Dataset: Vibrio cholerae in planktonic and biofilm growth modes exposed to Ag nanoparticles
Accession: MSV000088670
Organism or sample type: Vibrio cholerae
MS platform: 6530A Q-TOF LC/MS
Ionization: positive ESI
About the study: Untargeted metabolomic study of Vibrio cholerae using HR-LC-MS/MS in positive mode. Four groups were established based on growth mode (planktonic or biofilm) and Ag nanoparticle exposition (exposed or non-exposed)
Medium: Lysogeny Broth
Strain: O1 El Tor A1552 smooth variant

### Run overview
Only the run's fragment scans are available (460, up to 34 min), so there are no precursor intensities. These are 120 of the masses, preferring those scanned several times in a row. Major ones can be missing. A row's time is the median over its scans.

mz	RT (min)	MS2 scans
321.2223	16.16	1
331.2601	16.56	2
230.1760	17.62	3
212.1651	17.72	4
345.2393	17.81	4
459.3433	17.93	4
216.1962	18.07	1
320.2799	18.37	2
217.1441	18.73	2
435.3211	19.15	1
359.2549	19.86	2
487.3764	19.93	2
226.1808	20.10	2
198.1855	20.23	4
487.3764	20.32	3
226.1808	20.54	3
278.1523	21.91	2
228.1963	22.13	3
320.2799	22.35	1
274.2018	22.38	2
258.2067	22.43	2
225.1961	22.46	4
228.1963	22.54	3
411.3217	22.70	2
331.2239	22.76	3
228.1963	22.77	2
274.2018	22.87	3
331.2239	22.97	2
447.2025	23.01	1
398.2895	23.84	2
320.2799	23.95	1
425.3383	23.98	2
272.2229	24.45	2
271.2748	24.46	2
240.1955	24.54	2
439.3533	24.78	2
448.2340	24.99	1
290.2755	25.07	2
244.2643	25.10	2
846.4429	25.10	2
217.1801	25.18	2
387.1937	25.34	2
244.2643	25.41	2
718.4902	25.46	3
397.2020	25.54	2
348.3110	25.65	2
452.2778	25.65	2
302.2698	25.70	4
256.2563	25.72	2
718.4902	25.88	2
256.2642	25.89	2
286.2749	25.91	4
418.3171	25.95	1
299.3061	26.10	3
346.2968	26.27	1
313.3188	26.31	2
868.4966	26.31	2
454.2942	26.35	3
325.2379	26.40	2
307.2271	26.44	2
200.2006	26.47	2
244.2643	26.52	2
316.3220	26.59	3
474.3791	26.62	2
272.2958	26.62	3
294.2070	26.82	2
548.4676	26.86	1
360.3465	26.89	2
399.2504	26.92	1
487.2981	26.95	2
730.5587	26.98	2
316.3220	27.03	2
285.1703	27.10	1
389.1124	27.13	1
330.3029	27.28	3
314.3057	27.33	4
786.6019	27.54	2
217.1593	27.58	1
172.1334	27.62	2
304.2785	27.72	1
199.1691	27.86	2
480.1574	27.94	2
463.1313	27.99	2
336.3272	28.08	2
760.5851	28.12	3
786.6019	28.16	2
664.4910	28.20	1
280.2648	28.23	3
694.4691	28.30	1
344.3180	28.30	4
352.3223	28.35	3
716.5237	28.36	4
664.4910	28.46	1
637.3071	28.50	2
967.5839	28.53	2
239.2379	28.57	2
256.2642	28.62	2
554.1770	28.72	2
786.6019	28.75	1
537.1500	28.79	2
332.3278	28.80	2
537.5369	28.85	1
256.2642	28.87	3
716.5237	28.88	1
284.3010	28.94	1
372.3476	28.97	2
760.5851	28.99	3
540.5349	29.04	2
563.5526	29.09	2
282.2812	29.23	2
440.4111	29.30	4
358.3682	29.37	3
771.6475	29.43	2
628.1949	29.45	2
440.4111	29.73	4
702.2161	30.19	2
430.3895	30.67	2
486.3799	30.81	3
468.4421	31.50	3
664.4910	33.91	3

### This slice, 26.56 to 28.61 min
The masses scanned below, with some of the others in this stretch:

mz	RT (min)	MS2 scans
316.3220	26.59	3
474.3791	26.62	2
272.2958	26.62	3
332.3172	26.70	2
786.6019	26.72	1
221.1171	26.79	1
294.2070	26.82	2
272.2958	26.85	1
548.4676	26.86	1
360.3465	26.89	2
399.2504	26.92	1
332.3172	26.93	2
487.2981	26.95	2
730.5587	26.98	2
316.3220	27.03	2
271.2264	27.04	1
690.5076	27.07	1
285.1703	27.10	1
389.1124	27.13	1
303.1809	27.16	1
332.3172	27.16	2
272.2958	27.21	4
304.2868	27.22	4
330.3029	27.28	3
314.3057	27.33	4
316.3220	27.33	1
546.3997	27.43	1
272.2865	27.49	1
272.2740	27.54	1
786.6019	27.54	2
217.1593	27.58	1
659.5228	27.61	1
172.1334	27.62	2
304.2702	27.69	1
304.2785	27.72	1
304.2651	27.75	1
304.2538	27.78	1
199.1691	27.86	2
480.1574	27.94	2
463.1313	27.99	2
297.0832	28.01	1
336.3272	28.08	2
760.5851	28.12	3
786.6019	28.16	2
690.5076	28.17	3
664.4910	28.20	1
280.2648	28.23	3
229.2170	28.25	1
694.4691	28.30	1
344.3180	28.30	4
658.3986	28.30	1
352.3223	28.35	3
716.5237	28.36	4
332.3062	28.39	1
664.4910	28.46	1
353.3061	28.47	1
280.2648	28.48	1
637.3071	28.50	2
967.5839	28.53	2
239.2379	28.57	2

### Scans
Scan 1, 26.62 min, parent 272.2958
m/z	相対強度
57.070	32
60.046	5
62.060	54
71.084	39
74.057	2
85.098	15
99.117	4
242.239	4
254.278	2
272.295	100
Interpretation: Ion C17H38NO+, likely [M+H]+ of C17H37NO; structure open. A better scan would help confirm this. Estimated probability 0.77.
Assigned peaks: 57.070 C4H9+; 62.060 C2H8NO+; 99.117 C7H15+; 272.295 C17H38NO+ precursor

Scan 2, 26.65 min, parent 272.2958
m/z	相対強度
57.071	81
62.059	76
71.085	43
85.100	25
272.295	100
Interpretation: Ion C17H38NO+, likely [M+H]+ of C17H37NO; structure open. Estimated probability 0.99.
Candidates for C17H37NO [M+H]+, with the chance of each: CCCCCCCCCCCCCC(C)NCCO (in silico) (0.12); 2-pentadecoxyethanamine, CCCCCCCCCCCCCCCOCCN (0.10); something else (0.78)
Assigned peaks: 57.071 C4H9+; 62.059 C2H8NO+; 71.085 C5H11+; 85.100 C6H13+; 272.295 C17H38NO+ precursor

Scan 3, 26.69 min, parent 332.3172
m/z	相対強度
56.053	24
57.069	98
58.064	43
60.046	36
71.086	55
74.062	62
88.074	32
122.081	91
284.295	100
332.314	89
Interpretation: Ion formula C19H42NO3+; adduct and structure open. Estimated probability 0.95. Likely class: Organonitrogen compounds.
Candidates for C19H42NO3 [M]+, with the chance of each: CCCCCCCCCCCCCCC[N+](O)(CCO)CCO (in silico) (0.15); something else (0.85)
Assigned peaks: 57.069 C4H9+; 58.064 C3H8N+; 71.086 C5H11+; 122.081 C4H12NO3+; 284.295 C18H38NO+; 332.314 C19H42NO3+ precursor

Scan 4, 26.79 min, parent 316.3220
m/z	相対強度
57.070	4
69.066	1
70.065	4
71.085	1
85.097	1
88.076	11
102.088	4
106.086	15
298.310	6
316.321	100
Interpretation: Ion formula C19H42NO2+; adduct and structure open. Estimated probability 1.00.
Assigned peaks: 57.070 C4H9+; 71.085 C5H11+; 298.310 C19H40NO+; 316.321 C19H42NO2+ precursor

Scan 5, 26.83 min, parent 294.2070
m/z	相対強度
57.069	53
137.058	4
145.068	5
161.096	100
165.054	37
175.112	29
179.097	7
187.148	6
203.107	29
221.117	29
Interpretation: Ion formula C17H28NO3+; adduct and structure open. Estimated probability 1.00.
Assigned peaks: 57.069 C4H9+; 161.096 C11H13O+; 165.054 C9H9O3+; 175.112 C12H15O+; 187.148 C14H19+; 221.117 C13H17O3+

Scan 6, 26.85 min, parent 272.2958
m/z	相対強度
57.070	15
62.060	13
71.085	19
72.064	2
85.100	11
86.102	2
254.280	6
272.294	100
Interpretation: Ion C17H38NO+, likely [M+H]+ of C17H37NO; structure open. Estimated probability 0.98.
Candidates for C17H37NO [M+H]+, with the chance of each: CCCCCCCCCCCCCC(C)NCCO (in silico) (0.12); 2-pentadecoxyethanamine, CCCCCCCCCCCCCCCOCCN (0.10); something else (0.78)
Assigned peaks: 57.070 C4H9+; 62.060 C2H8NO+; 71.085 C5H11+; 85.100 C6H13+; 272.294 C17H38NO+ precursor

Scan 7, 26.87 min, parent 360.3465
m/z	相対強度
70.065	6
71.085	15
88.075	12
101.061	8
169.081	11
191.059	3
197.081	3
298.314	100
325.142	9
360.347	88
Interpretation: Low-mass fragments fit 88.075 C4H10NO+, 71.085 C5H11+, 70.065 C4H8N+.

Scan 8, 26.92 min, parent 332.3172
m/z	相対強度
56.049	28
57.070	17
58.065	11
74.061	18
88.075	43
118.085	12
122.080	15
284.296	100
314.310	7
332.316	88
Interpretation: Ion formula C19H42NO3+; adduct and structure open. Estimated probability 0.97. Likely class: Organonitrogen compounds.
Candidates for C19H42NO3 [M]+, with the chance of each: CCCCCCCCCCCCCCC[N+](O)(CCO)CCO (in silico) (0.14); something else (0.86)
Assigned peaks: 56.049 C3H6N+; 57.070 C4H9+; 58.065 C3H8N+; 74.061 C3H8NO+; 88.075 C4H10NO+; 122.080 C4H12NO3+; 284.296 C18H38NO+; 332.316 C19H42NO3+ precursor

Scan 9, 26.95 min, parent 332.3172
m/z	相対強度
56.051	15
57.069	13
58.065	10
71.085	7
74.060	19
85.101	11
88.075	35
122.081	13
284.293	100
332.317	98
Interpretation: Ion formula C19H42NO3+; adduct and structure open. Estimated probability 0.97. Likely class: Organonitrogen compounds.
Candidates for C19H42NO3 [M]+, with the chance of each: CCCCCCCCCCCCCCC[N+](O)(CCO)CCO (in silico) (0.14); something else (0.86)
Assigned peaks: 57.069 C4H9+; 58.065 C3H8N+; 71.085 C5H11+; 74.060 C3H8NO+; 85.101 C6H13+; 88.075 C4H10NO+; 122.081 C4H12NO3+; 284.293 C18H38NO+; 332.317 C19H42NO3+ precursor

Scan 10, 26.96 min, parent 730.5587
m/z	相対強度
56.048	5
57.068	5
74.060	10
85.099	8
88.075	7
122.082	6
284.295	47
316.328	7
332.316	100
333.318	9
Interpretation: Low-mass fragments fit 122.082 C4H12NO3+, 88.075 C4H10NO+, 74.060 C3H8NO+.

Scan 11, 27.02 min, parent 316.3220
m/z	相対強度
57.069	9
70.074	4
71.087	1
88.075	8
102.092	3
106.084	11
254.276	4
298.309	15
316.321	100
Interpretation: Ion formula C19H42NO2+; adduct and structure open. Estimated probability 1.00.
Assigned peaks: 57.069 C4H9+; 298.309 C19H40NO+; 316.321 C19H42NO2+ precursor

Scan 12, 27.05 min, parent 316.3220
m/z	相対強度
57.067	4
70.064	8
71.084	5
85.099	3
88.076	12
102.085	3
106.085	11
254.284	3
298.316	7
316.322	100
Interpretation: Ion formula C19H42NO2+; adduct and structure open. Estimated probability 1.00.
Assigned peaks: 254.284 C17H36N+; 316.322 C19H42NO2+ precursor

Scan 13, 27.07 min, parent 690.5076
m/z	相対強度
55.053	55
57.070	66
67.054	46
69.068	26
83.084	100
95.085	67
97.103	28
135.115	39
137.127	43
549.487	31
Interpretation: Fragments are those of a phosphatidylethanolamine. Mass fits PE 32:1, C37H72NO8P, as [M+H]+.
Assigned peaks: 55.053 C4H7+; 57.070 C4H9+; 67.054 C5H7+; 83.084 C6H11+; 95.085 C7H11+; 549.487 C35H65O4+

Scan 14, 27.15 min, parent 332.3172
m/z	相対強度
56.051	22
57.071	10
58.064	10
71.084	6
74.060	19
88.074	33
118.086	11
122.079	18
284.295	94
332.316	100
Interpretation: Ion formula C19H42NO3+; adduct and structure open. Estimated probability 0.97. Likely class: Organonitrogen compounds.
Candidates for C19H42NO3 [M]+, with the chance of each: CCCCCCCCCCCCCCC[N+](O)(CCO)CCO (in silico) (0.14); something else (0.86)
Assigned peaks: 57.071 C4H9+; 74.060 C3H8NO+; 88.074 C4H10NO+; 118.086 C5H12NO2+; 284.295 C18H38NO+; 332.316 C19H42NO3+ precursor

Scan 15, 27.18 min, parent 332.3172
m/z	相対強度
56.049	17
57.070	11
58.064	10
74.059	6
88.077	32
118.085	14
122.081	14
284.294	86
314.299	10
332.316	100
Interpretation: Ion formula C19H42NO3+; adduct and structure open. Estimated probability 0.97. Likely class: Organonitrogen compounds.
Candidates for C19H42NO3 [M]+, with the chance of each: CCCCCCCCCCCCCCC[N+](O)(CCO)CCO (in silico) (0.14); something else (0.86)
Assigned peaks: 56.049 C3H6N+; 57.070 C4H9+; 58.064 C3H8N+; 74.059 C3H8NO+; 122.081 C4H12NO3+; 284.294 C18H38NO+; 332.316 C19H42NO3+ precursor

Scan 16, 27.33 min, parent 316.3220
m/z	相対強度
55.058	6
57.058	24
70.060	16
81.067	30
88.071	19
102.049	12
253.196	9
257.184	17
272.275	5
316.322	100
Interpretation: Tentative composition C19H42NO2+.

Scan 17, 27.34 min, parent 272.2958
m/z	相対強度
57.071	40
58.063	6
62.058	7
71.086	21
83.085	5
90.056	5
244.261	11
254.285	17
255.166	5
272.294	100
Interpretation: Tentative composition C17H38NO+. A better scan would help confirm this.

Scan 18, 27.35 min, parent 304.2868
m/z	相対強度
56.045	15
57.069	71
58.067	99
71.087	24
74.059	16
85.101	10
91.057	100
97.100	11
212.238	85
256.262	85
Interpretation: Tentative composition C17H38NO3+. A better scan would help confirm this.

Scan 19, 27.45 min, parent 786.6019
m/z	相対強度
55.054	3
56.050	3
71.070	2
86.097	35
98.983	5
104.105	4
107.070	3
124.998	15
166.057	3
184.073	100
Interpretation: Fragments are those of a phosphatidylcholine. Mass fits PC 36:2, C44H84NO8P, as [M+H]+.
Assigned peaks: 86.097 C5H12N+; 98.983 H4O4P+; 124.998 C2H6O4P+; 184.073 C5H15NO4P+

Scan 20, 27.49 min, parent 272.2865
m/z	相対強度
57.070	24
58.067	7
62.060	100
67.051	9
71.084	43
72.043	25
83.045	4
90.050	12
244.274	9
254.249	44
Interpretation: Low-mass fragments fit 72.043 C3H6NO+, 71.084 C5H11+, 62.060 C2H8NO+, 57.070 C4H9+.

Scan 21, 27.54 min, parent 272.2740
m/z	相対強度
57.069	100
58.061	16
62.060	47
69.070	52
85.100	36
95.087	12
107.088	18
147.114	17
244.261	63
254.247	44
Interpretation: Low-mass fragments fit 69.070 C5H9+, 62.060 C2H8NO+, 57.069 C4H9+.

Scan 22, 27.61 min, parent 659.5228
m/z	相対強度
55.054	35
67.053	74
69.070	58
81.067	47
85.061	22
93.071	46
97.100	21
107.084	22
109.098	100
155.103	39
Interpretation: Tentative composition C39H72NaO6+. Estimated probability 0.51.
Candidates for C39H72O6 [M+Na]+, with the chance of each: CCCCCCCCC=CCCCCCCCC(=O)OCC(COO)OC(=O)CCCCCCCC=CCCCCCCCC (0.16); something else (0.84)
Assigned peaks: 55.054 C4H7+; 67.053 C5H7+; 69.070 C5H9+; 97.100 C7H13+; 155.103 C7H16NaO2+

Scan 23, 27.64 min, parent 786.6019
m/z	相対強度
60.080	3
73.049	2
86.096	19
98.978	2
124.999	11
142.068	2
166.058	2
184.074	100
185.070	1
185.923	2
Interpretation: phosphatidylcholine; PC 36:2; C44H84NO8P; [M+H]+.
Assigned peaks: 86.096 C5H12N+; 124.999 C2H6O4P+

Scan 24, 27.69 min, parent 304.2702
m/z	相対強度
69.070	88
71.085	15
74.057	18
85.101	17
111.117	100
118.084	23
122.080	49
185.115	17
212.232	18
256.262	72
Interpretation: Low-mass fragments fit 111.117 C8H15+, 85.101 C6H13+, 71.085 C5H11+, 69.070 C5H9+.

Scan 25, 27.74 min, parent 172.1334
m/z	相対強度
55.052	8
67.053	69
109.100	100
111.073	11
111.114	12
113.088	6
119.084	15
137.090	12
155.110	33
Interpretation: Ion formula C9H18NO2+; adduct and structure open. Estimated probability 1.00.
Assigned peaks: 67.053 C5H7+; 109.100 C8H13+; 119.084 C9H11+

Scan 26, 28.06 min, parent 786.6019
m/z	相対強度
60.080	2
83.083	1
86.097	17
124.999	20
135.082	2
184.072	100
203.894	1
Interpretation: PC 36:2, C44H84NO8P, [M+H]+; phosphatidylcholine by its class-specific fragments.
Assigned peaks: 124.999 C2H6O4P+; 184.072 C5H15NO4P+

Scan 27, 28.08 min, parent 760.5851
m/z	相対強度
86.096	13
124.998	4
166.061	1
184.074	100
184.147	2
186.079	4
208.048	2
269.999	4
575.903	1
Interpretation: PC 34:1, C42H82NO8P, [M+H]+; phosphatidylcholine by its class-specific fragments.
Assigned peaks: 86.096 C5H12N+

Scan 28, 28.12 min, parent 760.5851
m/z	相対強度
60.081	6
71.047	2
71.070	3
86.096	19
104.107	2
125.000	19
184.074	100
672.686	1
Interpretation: [M+H]+ of PC 34:1, C42H82NO8P (rule-based lipid annotation). Sum composition; the individual chains are not resolved.
Assigned peaks: 60.081 C3H10N+; 86.096 C5H12N+; 125.000 C2H6O4P+

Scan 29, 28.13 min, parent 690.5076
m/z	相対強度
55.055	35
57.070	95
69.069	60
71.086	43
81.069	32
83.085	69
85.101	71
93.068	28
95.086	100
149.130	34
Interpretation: Ion formula C37H73NO8P+; adduct and structure open. Estimated probability 1.00. Likely class: Glycerophospholipids.
Assigned peaks: 55.055 C4H7+; 57.070 C4H9+; 69.069 C5H9+; 71.086 C5H11+; 81.069 C6H9+; 83.085 C6H11+; 85.101 C6H13+; 95.086 C7H11+

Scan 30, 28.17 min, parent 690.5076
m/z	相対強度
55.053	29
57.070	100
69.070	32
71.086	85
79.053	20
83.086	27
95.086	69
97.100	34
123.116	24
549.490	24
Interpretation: Ion formula C37H73NO8P+; adduct and structure open. Estimated probability 1.00. Likely class: Glycerophospholipids.
Assigned peaks: 55.053 C4H7+; 57.070 C4H9+; 69.070 C5H9+; 71.086 C5H11+; 83.086 C6H11+; 95.086 C7H11+; 97.100 C7H13+; 123.116 C9H15+; 549.490 C35H65O4+

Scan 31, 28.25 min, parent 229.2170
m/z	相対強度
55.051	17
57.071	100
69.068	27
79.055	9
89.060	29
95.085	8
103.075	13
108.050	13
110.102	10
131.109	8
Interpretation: Tentative composition C14H29O2+. This spectrum alone may not be enough to confirm it.

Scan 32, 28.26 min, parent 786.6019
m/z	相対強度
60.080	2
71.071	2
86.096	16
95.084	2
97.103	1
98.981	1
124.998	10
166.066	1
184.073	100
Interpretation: phosphatidylcholine; PC 36:2; C44H84NO8P; [M+H]+.
Assigned peaks: 86.096 C5H12N+; 184.073 C5H15NO4P+

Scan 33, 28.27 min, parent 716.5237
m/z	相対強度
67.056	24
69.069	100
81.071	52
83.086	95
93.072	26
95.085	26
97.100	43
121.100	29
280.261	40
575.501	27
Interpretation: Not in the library, but it fragments like PE 36:2 offset by -28.0313 = -C2H4. That gives C39H74NO8P ([M+H]+). The formula is firmer than the structure.
Assigned peaks: 69.069 C5H9+; 81.071 C6H9+; 83.086 C6H11+; 95.085 C7H11+; 97.100 C7H13+; 121.100 C9H13+; 280.261 C18H34NO+; 575.501 C37H67O4+

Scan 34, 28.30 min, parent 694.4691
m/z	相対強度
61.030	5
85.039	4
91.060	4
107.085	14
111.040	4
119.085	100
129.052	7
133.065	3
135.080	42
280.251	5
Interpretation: Tentative composition C42H64NO7+. Estimated probability 0.66.
Assigned peaks: 107.085 C8H11+; 119.085 C9H11+; 135.080 C9H11O+

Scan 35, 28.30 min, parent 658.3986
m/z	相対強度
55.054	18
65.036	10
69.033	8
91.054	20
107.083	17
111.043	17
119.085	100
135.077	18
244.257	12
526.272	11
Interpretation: Low-mass fragments fit 119.085 C9H11+, 91.054 C7H7+, 55.054 C4H7+.

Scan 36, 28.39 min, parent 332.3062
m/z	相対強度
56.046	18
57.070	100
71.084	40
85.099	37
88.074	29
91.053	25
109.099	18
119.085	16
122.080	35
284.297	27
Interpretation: Low-mass fragments fit 122.080 C4H12NO3+, 119.085 C9H11+, 57.070 C4H9+.

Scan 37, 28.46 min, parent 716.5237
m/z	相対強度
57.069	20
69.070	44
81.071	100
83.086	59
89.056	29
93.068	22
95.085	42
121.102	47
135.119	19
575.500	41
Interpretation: Fragments are those of a phosphatidylethanolamine. Mass fits PE 34:2, C39H74NO8P, as [M+H]+.
Assigned peaks: 57.069 C4H9+; 69.070 C5H9+; 83.086 C6H11+; 95.085 C7H11+; 121.102 C9H13+; 575.500 C37H67O4+

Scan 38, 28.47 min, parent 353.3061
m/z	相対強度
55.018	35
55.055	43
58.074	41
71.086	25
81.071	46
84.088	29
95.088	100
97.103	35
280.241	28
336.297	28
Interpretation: Tentative composition C22H41O3+. Some main peaks are unassigned, so the spectrum may be mixed.

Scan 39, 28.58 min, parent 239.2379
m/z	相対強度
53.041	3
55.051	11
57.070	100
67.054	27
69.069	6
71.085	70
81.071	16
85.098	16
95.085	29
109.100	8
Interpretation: Ion formula C16H31O+; adduct and structure open. Estimated probability 1.00. Likely class: Fatty Acyls.
Assigned peaks: 57.070 C4H9+; 67.054 C5H7+; 69.069 C5H9+; 71.085 C5H11+; 81.071 C6H9+; 95.085 C7H11+; 109.100 C8H13+

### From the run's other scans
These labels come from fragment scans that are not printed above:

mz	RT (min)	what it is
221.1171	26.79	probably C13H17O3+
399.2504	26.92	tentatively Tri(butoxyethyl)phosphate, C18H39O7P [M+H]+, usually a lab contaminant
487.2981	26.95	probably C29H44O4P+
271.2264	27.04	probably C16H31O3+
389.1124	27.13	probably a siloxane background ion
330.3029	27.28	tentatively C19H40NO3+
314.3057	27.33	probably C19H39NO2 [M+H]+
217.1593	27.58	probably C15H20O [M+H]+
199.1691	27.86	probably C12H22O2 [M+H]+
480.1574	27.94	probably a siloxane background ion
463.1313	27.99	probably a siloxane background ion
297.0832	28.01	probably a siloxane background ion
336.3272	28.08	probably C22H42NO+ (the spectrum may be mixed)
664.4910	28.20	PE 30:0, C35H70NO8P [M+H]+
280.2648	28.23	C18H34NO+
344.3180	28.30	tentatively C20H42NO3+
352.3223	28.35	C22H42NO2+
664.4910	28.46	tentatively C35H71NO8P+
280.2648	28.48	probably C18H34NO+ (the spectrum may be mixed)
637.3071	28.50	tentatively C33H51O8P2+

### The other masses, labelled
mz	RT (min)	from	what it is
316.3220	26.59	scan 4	C19H42NO2+
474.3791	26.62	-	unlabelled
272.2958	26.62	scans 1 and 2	probably C17H37NO [M+H]+
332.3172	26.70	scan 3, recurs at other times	C19H42NO3+ (perhaps background, or a peak's tail)
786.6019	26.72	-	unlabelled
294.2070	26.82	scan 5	C17H28NO3+
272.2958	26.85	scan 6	probably C17H37NO [M+H]+
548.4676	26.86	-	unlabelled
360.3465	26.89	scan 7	unlabelled
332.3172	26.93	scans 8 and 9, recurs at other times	C19H42NO3+ (perhaps background, or a peak's tail)
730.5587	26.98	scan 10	unlabelled
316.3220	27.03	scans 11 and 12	C19H42NO2+
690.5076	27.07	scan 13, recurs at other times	PE 32:1, C37H72NO8P [M+H]+ (perhaps background, or a peak's tail)
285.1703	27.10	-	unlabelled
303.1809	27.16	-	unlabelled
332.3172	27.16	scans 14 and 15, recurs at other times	C19H42NO3+ (perhaps background, or a peak's tail)
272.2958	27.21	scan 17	tentatively C17H38NO+
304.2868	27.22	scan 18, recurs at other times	tentatively C17H38NO3+ (perhaps background, or a peak's tail)
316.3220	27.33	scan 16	tentatively C19H42NO2+
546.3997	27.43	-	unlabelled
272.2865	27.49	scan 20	unlabelled
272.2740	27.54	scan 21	unlabelled
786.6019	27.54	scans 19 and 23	PC 36:2, C44H84NO8P [M+H]+
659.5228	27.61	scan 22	tentatively C39H72NaO6+
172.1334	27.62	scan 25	C9H18NO2+
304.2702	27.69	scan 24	unlabelled
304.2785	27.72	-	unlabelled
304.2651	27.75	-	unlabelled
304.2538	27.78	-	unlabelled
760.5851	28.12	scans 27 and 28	PC 34:1, C42H82NO8P [M+H]+
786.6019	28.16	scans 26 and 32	PC 36:2, C44H84NO8P [M+H]+
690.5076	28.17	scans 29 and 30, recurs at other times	C37H73NO8P+ (perhaps background, or a peak's tail)
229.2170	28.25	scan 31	tentatively C14H29O2+
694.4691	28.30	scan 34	tentatively C42H64NO7+
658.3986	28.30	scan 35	unlabelled
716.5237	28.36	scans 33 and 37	PE 34:2, C39H74NO8P [M+H]+
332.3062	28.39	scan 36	unlabelled
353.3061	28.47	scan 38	tentatively C22H41O3+ (the spectrum may be mixed)
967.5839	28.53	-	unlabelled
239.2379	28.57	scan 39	C16H31O+